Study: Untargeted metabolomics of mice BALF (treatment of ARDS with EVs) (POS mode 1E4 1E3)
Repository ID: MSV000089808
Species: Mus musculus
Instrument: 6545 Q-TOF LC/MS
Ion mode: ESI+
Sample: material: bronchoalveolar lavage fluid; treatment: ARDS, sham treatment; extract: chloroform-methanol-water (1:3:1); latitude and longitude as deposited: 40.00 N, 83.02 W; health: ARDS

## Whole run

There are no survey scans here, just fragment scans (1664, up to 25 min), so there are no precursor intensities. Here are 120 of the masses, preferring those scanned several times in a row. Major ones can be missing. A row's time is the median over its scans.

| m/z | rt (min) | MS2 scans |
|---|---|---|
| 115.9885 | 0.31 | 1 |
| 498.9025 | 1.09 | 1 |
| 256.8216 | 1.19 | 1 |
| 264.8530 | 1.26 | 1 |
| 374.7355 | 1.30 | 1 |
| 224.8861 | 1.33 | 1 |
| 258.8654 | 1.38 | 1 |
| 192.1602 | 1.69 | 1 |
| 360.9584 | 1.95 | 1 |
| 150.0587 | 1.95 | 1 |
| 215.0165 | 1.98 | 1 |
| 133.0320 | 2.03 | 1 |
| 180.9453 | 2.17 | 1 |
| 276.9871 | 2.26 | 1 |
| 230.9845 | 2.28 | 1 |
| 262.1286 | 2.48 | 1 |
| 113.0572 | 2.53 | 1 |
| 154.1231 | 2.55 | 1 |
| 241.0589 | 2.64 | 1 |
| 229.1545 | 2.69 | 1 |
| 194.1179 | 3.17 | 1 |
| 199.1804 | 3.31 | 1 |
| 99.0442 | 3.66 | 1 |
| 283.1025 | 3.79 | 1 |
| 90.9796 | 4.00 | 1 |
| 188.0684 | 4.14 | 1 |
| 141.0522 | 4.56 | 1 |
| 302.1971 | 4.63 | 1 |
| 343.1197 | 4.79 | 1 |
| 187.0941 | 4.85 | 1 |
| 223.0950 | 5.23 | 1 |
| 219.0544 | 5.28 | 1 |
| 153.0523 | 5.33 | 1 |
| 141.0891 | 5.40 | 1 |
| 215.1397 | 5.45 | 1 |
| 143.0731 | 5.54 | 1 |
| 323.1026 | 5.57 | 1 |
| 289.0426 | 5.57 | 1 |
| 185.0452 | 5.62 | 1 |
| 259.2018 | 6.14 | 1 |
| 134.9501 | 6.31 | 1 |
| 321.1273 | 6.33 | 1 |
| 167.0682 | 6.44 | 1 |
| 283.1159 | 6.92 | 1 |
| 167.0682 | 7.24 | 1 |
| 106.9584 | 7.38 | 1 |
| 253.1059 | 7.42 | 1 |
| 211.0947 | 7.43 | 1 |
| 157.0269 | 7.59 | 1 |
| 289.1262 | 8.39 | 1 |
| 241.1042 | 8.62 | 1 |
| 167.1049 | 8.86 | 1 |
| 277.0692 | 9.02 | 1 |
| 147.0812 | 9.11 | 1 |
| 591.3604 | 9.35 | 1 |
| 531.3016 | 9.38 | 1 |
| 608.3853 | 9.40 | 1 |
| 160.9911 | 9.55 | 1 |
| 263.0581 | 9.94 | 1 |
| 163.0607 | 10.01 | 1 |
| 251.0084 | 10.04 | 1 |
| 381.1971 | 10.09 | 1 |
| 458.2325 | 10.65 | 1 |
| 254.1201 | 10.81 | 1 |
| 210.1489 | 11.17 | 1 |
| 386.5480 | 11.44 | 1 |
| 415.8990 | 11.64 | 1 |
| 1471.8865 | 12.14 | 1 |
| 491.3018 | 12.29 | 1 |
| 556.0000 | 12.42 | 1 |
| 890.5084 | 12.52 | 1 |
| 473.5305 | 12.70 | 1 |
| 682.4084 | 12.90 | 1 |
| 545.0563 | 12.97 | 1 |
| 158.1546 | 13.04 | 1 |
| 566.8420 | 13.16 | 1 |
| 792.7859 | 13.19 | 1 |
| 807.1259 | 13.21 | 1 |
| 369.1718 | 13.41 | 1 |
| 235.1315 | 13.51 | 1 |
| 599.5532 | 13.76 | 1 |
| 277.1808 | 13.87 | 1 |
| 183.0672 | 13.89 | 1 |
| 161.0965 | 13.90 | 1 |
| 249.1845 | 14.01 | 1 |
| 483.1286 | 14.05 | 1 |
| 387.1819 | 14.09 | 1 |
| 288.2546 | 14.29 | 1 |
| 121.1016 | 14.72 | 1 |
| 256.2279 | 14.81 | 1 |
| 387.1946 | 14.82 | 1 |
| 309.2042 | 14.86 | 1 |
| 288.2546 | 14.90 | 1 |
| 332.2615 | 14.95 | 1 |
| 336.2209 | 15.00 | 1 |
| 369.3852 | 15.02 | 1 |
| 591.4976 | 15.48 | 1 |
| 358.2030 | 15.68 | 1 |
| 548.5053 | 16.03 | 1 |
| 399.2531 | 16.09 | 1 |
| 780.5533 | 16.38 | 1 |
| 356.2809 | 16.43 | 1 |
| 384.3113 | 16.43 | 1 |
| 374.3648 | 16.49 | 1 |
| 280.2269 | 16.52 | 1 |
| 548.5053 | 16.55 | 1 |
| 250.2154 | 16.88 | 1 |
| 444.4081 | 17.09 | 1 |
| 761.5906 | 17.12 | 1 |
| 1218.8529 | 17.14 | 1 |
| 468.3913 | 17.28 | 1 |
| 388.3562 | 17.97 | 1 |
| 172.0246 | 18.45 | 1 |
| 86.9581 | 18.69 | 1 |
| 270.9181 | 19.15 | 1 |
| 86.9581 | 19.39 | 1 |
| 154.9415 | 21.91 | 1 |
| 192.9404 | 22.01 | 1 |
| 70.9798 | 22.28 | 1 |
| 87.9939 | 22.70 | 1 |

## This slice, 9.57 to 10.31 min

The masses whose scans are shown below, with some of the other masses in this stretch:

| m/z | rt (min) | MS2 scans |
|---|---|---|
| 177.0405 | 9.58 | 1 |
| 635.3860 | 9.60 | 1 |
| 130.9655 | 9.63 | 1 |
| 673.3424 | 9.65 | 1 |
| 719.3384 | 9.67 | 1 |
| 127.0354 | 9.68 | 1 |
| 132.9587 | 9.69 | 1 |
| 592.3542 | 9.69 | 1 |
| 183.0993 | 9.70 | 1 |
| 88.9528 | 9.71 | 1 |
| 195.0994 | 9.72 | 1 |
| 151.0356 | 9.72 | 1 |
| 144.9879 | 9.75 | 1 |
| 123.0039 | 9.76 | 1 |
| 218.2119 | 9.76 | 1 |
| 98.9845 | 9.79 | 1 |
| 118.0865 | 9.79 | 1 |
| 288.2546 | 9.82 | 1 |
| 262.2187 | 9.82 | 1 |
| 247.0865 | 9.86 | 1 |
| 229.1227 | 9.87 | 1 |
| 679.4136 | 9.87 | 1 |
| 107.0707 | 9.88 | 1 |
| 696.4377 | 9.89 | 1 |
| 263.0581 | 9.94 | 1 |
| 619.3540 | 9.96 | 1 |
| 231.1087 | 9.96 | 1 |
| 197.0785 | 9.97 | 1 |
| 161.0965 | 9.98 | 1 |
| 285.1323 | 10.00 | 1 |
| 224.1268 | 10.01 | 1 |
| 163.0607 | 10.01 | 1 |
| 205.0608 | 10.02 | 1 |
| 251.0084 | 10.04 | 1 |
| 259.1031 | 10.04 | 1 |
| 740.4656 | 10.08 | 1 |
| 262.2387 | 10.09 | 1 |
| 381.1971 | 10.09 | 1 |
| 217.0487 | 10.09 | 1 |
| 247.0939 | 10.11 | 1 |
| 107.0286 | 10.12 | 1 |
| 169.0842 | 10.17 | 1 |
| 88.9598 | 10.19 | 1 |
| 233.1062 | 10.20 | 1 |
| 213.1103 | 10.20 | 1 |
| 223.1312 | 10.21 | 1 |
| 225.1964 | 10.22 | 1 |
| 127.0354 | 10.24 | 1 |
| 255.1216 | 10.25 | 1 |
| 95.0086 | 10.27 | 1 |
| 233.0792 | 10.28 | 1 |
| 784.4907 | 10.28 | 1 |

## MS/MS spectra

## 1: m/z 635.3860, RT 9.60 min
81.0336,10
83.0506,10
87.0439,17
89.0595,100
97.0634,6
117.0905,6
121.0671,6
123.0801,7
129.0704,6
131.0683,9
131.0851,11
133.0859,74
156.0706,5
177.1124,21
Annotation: [M+H]+ of C28H58O15, probably HO-PEG14-OH, OCCOCCOCCOCCOCCOCCOCCOCCOCCOCCOCCOCCOCCOCCO. Confidence 0.77. Class: Organooxygen compounds. This scan alone may not settle the call.
Candidates for C28H58O15 [M+H]+, with the chance of each: HO-PEG14-OH, OCCOCCOCCOCCOCCOCCOCCOCCOCCOCCOCCOCCOCCOCCO, p=77% | not listed, p=23%
Annotated peaks: 81.0336: C5H5O+ | 87.0439: C4H7O2+ | 89.0595: C4H9O2+ (*CCOCCO) | 117.0905: C6H13O2+ | 123.0801: C8H11O+ | 129.0704: C10H9+ | 131.0851: C10H11+ | 133.0859: C6H13O3+ (*CCOCCOCCO) | 177.1124: C8H17O4+ (*CCOCCOCCOCCO)

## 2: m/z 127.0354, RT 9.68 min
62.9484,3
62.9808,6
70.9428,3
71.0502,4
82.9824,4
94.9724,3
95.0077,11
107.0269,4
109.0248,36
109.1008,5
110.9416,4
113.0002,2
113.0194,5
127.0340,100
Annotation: Mass differences fit H2O to 109.0248.

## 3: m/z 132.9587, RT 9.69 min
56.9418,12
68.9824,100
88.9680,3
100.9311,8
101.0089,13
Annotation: Likely inorganic or metal-containing ion. Confidence 0.80.

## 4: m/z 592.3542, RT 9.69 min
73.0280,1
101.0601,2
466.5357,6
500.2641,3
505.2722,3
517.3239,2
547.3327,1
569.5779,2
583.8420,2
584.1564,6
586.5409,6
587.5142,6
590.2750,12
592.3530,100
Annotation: Mass differences fit C2H5NO2 to 517.3239.

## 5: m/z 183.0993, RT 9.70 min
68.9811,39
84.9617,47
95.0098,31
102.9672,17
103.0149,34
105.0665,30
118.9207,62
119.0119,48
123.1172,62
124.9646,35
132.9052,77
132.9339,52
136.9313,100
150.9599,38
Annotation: No annotation.

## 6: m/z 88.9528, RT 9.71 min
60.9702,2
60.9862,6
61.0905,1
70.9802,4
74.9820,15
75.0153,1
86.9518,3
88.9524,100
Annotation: Likely inorganic or metal-containing ion. Confidence 0.80.

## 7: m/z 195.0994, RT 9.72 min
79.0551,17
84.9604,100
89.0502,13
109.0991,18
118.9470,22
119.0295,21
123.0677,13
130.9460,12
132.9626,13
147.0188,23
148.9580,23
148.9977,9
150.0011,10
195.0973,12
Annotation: Mass differences fit C3H2O3 to 109.0991.

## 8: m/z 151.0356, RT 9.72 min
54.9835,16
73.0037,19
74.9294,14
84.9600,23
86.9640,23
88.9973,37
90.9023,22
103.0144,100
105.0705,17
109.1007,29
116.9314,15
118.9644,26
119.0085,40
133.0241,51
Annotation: Ion formula probably C3H7N2O5+. This scan alone may not settle the call. Confidence 0.64.
Annotated peaks: 103.0144: C2H3N2O3+ | 119.0085: C2H3N2O4+ | 133.0241: C3H5N2O4+

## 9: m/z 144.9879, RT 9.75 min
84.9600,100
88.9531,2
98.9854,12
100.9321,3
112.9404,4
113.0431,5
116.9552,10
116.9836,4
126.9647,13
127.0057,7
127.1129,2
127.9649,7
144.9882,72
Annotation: Likely inorganic or metal-containing ion. Confidence 0.80.

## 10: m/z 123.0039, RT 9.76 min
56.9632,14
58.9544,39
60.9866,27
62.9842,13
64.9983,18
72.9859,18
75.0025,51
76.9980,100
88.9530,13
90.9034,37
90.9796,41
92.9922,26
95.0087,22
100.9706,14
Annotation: Likely inorganic or metal-containing ion. This scan alone may not settle the call. Confidence 0.75.

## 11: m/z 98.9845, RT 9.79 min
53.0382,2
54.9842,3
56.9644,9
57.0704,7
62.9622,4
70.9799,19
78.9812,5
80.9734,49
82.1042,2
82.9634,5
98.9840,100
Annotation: Likely inorganic or metal-containing ion. Confidence 0.80.

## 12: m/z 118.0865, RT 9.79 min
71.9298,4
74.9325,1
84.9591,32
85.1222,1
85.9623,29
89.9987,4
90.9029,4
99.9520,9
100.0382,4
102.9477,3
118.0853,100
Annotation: Likely inorganic or metal-containing ion. Confidence 0.80.

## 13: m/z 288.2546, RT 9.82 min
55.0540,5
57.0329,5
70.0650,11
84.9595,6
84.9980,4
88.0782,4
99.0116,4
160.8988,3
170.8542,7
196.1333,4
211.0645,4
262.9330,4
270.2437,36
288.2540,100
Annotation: Likely formula C16H33NO3 ([M+H]+, ion C16H34NO3+). Confidence 0.78.
Annotated peaks: 55.0540: C4H7+ | 57.0329: C3H5O+ | 70.0650: C4H8N+ | 270.2437: C16H32NO2+ | 288.2540: precursor

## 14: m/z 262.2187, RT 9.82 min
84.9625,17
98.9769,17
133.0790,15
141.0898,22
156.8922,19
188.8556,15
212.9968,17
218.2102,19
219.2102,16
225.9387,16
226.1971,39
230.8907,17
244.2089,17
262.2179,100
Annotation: Mass differences fit H2O to 244.2089, 2 H2O to 226.1971.

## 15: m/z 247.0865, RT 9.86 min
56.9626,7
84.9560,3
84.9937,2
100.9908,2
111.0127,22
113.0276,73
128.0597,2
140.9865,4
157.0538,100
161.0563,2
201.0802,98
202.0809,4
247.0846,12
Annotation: Probably not a sample metabolite as such: calcium adduct ion, CaC9H19O5+. Confidence 0.79.

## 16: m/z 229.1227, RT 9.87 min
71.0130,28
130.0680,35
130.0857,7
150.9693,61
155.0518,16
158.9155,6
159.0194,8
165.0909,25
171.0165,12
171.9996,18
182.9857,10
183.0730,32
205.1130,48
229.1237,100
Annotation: Ion formula probably C15H17O2+. This scan alone may not settle the call. Much of the strong signal is not assigned to this ion.

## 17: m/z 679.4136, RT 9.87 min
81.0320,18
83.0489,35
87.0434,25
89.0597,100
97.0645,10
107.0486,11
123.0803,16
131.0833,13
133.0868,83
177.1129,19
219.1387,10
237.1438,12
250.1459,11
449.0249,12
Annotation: Best structure, with high confidence: HO-PEG15-OH, OCCOCCOCCOCCOCCOCCOCCOCCOCCOCCOCCOCCOCCOCCOCCO (C30H62O16, [M+H]+). Confidence 0.95.
Candidates for C30H62O16 [M+H]+, with the chance of each: HO-PEG15-OH, OCCOCCOCCOCCOCCOCCOCCOCCOCCOCCOCCOCCOCCOCCOCCO, p=95% | not listed, p=5%
Annotated peaks: 83.0489: C5H7O+ | 87.0434: C4H7O2+ | 89.0597: C4H9O2+ (*CCOCCO) | 97.0645: C6H9O+ | 107.0486: C7H7O+ | 123.0803: C8H11O+ | 133.0868: C6H13O3+ (*CCOCCOCCO) | 177.1129: C8H17O4+ (*CCOCCOCCOCCO) | 219.1387: C14H19O2+

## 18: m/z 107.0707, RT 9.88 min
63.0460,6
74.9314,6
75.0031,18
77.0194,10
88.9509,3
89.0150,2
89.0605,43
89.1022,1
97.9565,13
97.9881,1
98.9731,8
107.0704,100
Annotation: [M+H]+ of C4H10O3, probably Diethylene glycol, OCCOCCO.

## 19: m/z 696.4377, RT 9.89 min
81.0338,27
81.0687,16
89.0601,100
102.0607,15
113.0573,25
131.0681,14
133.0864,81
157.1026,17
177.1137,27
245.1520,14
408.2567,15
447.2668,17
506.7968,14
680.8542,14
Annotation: Elutes with scan 17, and the two masses fit one molecule, C30H62O16, as [M+H]+ there and [M+NH4]+ here. [M+NH4]+ of C30H62O16, probably HO-PEG15-OH, OCCOCCOCCOCCOCCOCCOCCOCCOCCOCCOCCOCCOCCOCCOCCO.

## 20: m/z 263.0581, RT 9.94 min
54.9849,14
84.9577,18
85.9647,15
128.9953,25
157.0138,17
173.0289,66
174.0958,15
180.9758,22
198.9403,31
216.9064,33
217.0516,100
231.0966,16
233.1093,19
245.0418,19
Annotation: Mass differences fit CH2O2 to 217.0516.

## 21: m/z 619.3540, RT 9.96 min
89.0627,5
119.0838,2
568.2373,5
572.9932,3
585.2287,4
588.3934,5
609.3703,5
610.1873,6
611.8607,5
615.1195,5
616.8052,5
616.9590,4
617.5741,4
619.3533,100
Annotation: Ion formula probably C27H55O15+. This ion alone may not settle the call.

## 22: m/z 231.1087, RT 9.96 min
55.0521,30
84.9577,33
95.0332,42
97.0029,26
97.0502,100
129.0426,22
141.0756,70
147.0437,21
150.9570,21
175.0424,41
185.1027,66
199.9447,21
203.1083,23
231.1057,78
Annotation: Mass differences fit CH2O2 to 185.1027.

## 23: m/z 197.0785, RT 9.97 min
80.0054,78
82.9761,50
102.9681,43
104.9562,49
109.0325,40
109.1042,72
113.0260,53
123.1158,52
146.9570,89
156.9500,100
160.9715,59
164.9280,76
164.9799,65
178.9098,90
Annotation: Ion formula probably C8H14NaO4+. This ion alone may not settle the call. Much of the strong signal is not assigned to this ion.

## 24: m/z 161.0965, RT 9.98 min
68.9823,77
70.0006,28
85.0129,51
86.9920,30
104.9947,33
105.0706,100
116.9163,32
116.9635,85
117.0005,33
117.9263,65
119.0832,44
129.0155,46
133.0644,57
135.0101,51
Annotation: Likely formula C11H12O ([M+H]+, ion C11H13O+). Much of the strong signal is not assigned to this ion.

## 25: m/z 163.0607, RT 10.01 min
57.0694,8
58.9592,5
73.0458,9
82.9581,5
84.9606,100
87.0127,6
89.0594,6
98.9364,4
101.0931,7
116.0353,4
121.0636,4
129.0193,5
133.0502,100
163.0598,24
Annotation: Ion formula probably C6H11O5+.

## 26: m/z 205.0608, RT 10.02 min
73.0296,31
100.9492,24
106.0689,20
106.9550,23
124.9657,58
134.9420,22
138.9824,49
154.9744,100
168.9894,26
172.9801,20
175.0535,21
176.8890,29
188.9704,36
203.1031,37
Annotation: Elutes with scan 24, and together they fit one molecule, C11H12O, as [M+H]+ there and [M+2Na-H]+ here. From this scan alone: Ion formula probably C6H15NaO4P+. This ion alone may not settle the call. Much of the strong signal is not assigned to this ion.

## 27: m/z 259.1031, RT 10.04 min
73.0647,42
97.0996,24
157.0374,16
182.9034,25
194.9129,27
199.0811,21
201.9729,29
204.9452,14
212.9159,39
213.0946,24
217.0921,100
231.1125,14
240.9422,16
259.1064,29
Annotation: Mass differences fit C2H2O to 217.0921, C2H4O2 to 199.0811.

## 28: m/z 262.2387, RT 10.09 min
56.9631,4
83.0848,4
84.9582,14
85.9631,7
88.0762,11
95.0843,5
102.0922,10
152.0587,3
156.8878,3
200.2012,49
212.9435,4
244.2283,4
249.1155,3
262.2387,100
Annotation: Likely formula C14H31NO3 ([M+H]+, ion C14H32NO3+). This scan alone may not settle the call. Confidence 0.75.
Annotated peaks: 83.0848: C6H11+ | 88.0762: C4H10NO+ | 102.0922: C5H12NO+ | 200.2012: C12H26NO+ | 244.2283: C14H30NO2+ | 262.2387: precursor

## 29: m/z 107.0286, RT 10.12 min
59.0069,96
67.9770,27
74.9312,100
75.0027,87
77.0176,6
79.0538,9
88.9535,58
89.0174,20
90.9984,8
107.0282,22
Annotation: Mass differences fit H2O to 89.0174, CH4O to 75.0027.

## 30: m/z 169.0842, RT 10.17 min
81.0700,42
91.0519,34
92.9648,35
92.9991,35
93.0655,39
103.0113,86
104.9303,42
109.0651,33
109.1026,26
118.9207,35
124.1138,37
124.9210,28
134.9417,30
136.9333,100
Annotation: Not annotated.

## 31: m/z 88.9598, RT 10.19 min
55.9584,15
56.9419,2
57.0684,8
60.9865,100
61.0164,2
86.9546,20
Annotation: Likely inorganic or metal-containing ion. Confidence 0.80.

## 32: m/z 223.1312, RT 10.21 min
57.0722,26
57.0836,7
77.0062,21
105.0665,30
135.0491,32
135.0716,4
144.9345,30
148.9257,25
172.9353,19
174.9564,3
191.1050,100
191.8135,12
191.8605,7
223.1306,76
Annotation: Ion formula probably C11H20NaO3+.

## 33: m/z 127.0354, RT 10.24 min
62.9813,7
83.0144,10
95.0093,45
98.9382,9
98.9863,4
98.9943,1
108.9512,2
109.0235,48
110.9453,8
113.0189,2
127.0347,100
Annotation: Probably not a sample metabolite as such: magnesium adduct ion, MgC3H7N2O2+. This scan alone may not settle the call. Confidence 0.61.

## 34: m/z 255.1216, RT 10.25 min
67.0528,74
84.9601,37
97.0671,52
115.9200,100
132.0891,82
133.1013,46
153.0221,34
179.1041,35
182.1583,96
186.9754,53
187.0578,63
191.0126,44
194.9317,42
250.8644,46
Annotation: Mass differences fit C5H8 to 187.0578.

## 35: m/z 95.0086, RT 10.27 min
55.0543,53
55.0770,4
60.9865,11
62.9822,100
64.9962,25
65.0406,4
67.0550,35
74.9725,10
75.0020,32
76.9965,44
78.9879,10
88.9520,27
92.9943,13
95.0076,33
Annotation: Mass differences fit HF to 75.0020, CH4O to 62.9822.

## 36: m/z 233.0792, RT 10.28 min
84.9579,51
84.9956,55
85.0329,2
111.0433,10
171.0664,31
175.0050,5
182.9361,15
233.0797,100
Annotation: The ion is C11H14NaO4+. This ion alone may not settle the call.

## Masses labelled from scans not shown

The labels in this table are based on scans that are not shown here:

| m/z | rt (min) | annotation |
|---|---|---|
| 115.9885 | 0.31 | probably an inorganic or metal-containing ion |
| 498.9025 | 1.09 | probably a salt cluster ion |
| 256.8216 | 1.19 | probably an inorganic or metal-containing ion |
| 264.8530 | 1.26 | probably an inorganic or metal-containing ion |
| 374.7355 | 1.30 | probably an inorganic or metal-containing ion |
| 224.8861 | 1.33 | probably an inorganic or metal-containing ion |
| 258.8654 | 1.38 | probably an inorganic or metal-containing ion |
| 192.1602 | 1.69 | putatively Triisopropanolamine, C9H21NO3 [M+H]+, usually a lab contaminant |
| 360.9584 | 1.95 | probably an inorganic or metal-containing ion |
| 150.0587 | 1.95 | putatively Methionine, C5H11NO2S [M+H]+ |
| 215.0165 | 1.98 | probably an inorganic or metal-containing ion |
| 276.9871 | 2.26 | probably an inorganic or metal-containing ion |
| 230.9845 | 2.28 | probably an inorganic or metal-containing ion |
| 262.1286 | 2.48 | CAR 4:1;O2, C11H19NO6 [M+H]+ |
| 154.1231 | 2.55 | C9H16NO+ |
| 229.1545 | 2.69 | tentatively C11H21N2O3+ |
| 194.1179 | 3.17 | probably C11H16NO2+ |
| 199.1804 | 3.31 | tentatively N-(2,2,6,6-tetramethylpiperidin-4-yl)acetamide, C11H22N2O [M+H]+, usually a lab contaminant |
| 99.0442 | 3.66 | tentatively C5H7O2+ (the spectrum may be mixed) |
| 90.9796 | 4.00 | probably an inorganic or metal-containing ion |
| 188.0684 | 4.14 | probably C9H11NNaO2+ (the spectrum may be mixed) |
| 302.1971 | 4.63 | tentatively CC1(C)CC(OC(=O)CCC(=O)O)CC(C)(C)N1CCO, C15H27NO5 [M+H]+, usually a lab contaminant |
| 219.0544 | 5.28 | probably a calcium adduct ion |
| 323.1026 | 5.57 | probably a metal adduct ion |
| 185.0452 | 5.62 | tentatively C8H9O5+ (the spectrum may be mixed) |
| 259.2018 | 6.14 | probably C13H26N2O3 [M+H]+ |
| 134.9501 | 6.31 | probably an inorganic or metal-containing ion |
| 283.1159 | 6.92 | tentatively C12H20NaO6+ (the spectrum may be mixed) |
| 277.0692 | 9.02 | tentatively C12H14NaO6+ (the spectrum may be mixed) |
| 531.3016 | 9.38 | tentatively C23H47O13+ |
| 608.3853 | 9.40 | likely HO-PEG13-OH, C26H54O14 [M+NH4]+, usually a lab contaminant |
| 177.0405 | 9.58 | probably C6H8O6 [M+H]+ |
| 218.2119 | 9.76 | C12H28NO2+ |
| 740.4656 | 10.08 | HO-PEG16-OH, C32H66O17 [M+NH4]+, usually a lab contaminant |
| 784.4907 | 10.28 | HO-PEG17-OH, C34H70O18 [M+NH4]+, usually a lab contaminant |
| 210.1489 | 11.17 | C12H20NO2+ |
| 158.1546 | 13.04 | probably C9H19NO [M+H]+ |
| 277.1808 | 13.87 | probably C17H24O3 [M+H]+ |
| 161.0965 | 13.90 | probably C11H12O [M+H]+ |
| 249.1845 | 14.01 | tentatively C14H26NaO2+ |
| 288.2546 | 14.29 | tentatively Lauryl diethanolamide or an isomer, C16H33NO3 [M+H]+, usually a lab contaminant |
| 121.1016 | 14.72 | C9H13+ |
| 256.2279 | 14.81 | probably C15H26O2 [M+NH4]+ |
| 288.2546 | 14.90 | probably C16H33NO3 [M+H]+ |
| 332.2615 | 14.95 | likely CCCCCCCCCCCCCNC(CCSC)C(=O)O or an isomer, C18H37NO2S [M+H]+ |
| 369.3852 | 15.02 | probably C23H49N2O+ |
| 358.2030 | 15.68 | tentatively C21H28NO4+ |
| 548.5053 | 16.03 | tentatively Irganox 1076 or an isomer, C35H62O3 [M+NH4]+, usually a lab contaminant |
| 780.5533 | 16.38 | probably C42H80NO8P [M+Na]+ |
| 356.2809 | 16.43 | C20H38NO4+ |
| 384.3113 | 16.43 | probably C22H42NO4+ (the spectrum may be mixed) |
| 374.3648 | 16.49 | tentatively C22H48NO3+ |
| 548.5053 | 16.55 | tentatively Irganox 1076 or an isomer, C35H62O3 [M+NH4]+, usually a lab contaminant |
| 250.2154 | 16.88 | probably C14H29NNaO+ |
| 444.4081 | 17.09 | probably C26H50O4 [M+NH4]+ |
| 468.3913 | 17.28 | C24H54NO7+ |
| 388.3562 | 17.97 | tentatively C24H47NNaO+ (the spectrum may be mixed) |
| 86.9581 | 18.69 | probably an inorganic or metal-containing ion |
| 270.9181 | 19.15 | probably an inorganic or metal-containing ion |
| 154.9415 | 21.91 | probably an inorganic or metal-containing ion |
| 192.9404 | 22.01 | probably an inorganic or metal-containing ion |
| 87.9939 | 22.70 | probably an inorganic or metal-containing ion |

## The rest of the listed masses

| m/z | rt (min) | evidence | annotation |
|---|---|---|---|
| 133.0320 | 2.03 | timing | probably [M+H-NH3]+ of the molecule that gives 150.0587 (putatively Methionine) |
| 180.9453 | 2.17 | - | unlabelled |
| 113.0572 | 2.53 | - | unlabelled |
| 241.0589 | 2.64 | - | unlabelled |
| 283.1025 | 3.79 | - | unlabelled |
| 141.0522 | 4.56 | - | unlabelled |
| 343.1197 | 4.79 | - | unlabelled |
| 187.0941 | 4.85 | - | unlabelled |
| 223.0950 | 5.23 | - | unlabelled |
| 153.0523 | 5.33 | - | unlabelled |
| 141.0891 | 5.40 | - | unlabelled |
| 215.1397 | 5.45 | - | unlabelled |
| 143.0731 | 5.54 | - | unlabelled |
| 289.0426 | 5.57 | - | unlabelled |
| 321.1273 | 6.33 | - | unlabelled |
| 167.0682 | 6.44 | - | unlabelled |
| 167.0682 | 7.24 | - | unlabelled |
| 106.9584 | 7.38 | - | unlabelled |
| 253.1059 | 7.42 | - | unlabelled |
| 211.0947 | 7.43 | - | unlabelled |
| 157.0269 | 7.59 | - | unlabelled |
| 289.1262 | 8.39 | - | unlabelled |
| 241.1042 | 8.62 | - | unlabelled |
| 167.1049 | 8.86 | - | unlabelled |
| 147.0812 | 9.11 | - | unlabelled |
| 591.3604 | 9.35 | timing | probably [M+H]+ of the molecule that gives 608.3853 (likely HO-PEG13-OH), usually a lab contaminant |
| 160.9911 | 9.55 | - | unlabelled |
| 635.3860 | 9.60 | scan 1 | likely HO-PEG14-OH, C28H58O15 [M+H]+, usually a lab contaminant |
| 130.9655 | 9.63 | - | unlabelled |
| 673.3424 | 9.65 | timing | probably [M+K]+ of the molecule that gives 635.3860 (likely HO-PEG14-OH), usually a lab contaminant |
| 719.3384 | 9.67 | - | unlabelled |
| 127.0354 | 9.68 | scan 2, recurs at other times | unlabelled (perhaps background, or a peak's tail) |
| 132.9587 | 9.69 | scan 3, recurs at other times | probably an inorganic or metal-containing ion (perhaps background, or a peak's tail) |
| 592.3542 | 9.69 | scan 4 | unlabelled |
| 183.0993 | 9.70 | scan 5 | unlabelled |
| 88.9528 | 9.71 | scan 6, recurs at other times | probably an inorganic or metal-containing ion (perhaps background, or a peak's tail) |
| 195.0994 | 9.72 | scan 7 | unlabelled |
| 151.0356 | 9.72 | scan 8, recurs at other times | tentatively C3H7N2O5+ (perhaps background, or a peak's tail) |
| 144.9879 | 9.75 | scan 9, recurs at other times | probably an inorganic or metal-containing ion (perhaps background, or a peak's tail) |
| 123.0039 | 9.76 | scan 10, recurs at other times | probably an inorganic or metal-containing ion (perhaps background, or a peak's tail) |
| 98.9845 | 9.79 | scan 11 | probably an inorganic or metal-containing ion |
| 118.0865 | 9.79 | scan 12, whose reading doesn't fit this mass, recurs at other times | unlabelled (perhaps background, or a peak's tail) |
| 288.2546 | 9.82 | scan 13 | probably C16H33NO3 [M+H]+ |
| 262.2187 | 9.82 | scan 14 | unlabelled |
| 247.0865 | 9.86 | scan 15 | probably a calcium adduct ion |
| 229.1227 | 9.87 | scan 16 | tentatively C15H17O2+ (the spectrum may be mixed) |
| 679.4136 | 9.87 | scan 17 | HO-PEG15-OH, C30H62O16 [M+H]+, usually a lab contaminant |
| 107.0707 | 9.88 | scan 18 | likely Diethylene glycol, C4H10O3 [M+H]+, usually a lab contaminant |
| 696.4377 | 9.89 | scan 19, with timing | probably [M+NH4]+ of the molecule that gives 679.4136 (HO-PEG15-OH), usually a lab contaminant |
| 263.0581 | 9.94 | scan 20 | unlabelled |
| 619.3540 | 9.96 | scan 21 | tentatively C27H55O15+ |
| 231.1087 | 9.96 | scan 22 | unlabelled |
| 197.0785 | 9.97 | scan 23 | tentatively C8H14NaO4+ (the spectrum may be mixed) |
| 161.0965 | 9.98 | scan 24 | probably C11H12O [M+H]+ (the spectrum may be mixed) |
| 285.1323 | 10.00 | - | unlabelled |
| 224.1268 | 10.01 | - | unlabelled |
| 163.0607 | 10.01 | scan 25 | tentatively C6H11O5+ |
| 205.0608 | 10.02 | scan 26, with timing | tentatively C6H15NaO4P+ (the spectrum may be mixed), though it may just be [M+2Na-H]+ of the molecule that gives 161.0965 (C11H12O) |
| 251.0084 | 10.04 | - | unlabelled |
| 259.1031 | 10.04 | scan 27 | unlabelled |
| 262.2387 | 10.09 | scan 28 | probably C14H31NO3 [M+H]+ |
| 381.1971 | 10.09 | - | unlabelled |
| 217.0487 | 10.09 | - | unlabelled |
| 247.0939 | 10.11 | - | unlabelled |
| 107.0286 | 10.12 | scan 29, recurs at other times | unlabelled (perhaps background, or a peak's tail) |
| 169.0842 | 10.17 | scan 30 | unlabelled |
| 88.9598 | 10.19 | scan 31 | probably an inorganic or metal-containing ion |
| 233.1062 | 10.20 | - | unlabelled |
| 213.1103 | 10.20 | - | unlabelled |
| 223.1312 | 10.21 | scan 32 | tentatively C11H20NaO3+ |
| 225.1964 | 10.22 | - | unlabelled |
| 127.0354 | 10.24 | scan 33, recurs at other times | probably a magnesium adduct ion (perhaps background, or a peak's tail) |
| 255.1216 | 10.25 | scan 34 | unlabelled |
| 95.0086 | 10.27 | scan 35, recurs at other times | unlabelled (perhaps background, or a peak's tail) |
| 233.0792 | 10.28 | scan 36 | probably C11H14NaO4+ |
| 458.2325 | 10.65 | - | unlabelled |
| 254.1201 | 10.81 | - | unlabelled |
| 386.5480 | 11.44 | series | likely an ethoxylated polymer, in a series with steps of C2H4O |
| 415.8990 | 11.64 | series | likely an ethoxylated polymer, in a series with steps of C2H4O |
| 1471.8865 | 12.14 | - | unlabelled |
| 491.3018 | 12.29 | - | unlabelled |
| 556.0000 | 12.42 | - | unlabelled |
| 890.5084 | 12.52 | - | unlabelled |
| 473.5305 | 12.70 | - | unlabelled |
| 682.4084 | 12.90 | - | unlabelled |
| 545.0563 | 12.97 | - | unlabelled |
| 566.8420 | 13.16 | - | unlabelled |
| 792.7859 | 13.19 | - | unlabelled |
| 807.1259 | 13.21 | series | likely an ethoxylated polymer, in a series with steps of C2H4O |
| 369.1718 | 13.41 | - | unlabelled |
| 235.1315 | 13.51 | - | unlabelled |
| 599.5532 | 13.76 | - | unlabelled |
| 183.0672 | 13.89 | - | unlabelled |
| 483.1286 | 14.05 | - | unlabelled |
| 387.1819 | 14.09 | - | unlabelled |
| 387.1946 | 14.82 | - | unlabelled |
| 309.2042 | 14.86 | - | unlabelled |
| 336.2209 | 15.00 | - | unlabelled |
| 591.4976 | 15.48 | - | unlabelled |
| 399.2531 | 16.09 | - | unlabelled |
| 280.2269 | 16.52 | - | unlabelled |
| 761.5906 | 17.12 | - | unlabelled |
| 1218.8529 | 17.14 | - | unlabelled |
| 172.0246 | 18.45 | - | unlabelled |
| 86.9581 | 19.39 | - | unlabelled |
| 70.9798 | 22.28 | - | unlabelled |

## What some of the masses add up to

- At 1.95 min, 2 masses probably come from one molecule, putatively Methionine (C5H11NO2S): 150.0587 [M+H]+ and 133.0320 [M+H-NH3]+.
- At 9.40 min, 2 masses probably come from one molecule, likely HO-PEG13-OH (C26H54O14), usually a lab contaminant: 608.3853 [M+NH4]+ and 591.3604 [M+H]+.
- At 9.60 min, 2 masses probably come from one molecule, likely HO-PEG14-OH (C28H58O15), usually a lab contaminant: 635.3860 [M+H]+ and 673.3424 [M+K]+.
- At 9.87 min, 2 masses probably come from one molecule, HO-PEG15-OH (C30H62O16), usually a lab contaminant: 679.4136 [M+H]+ and 696.4377 [M+NH4]+.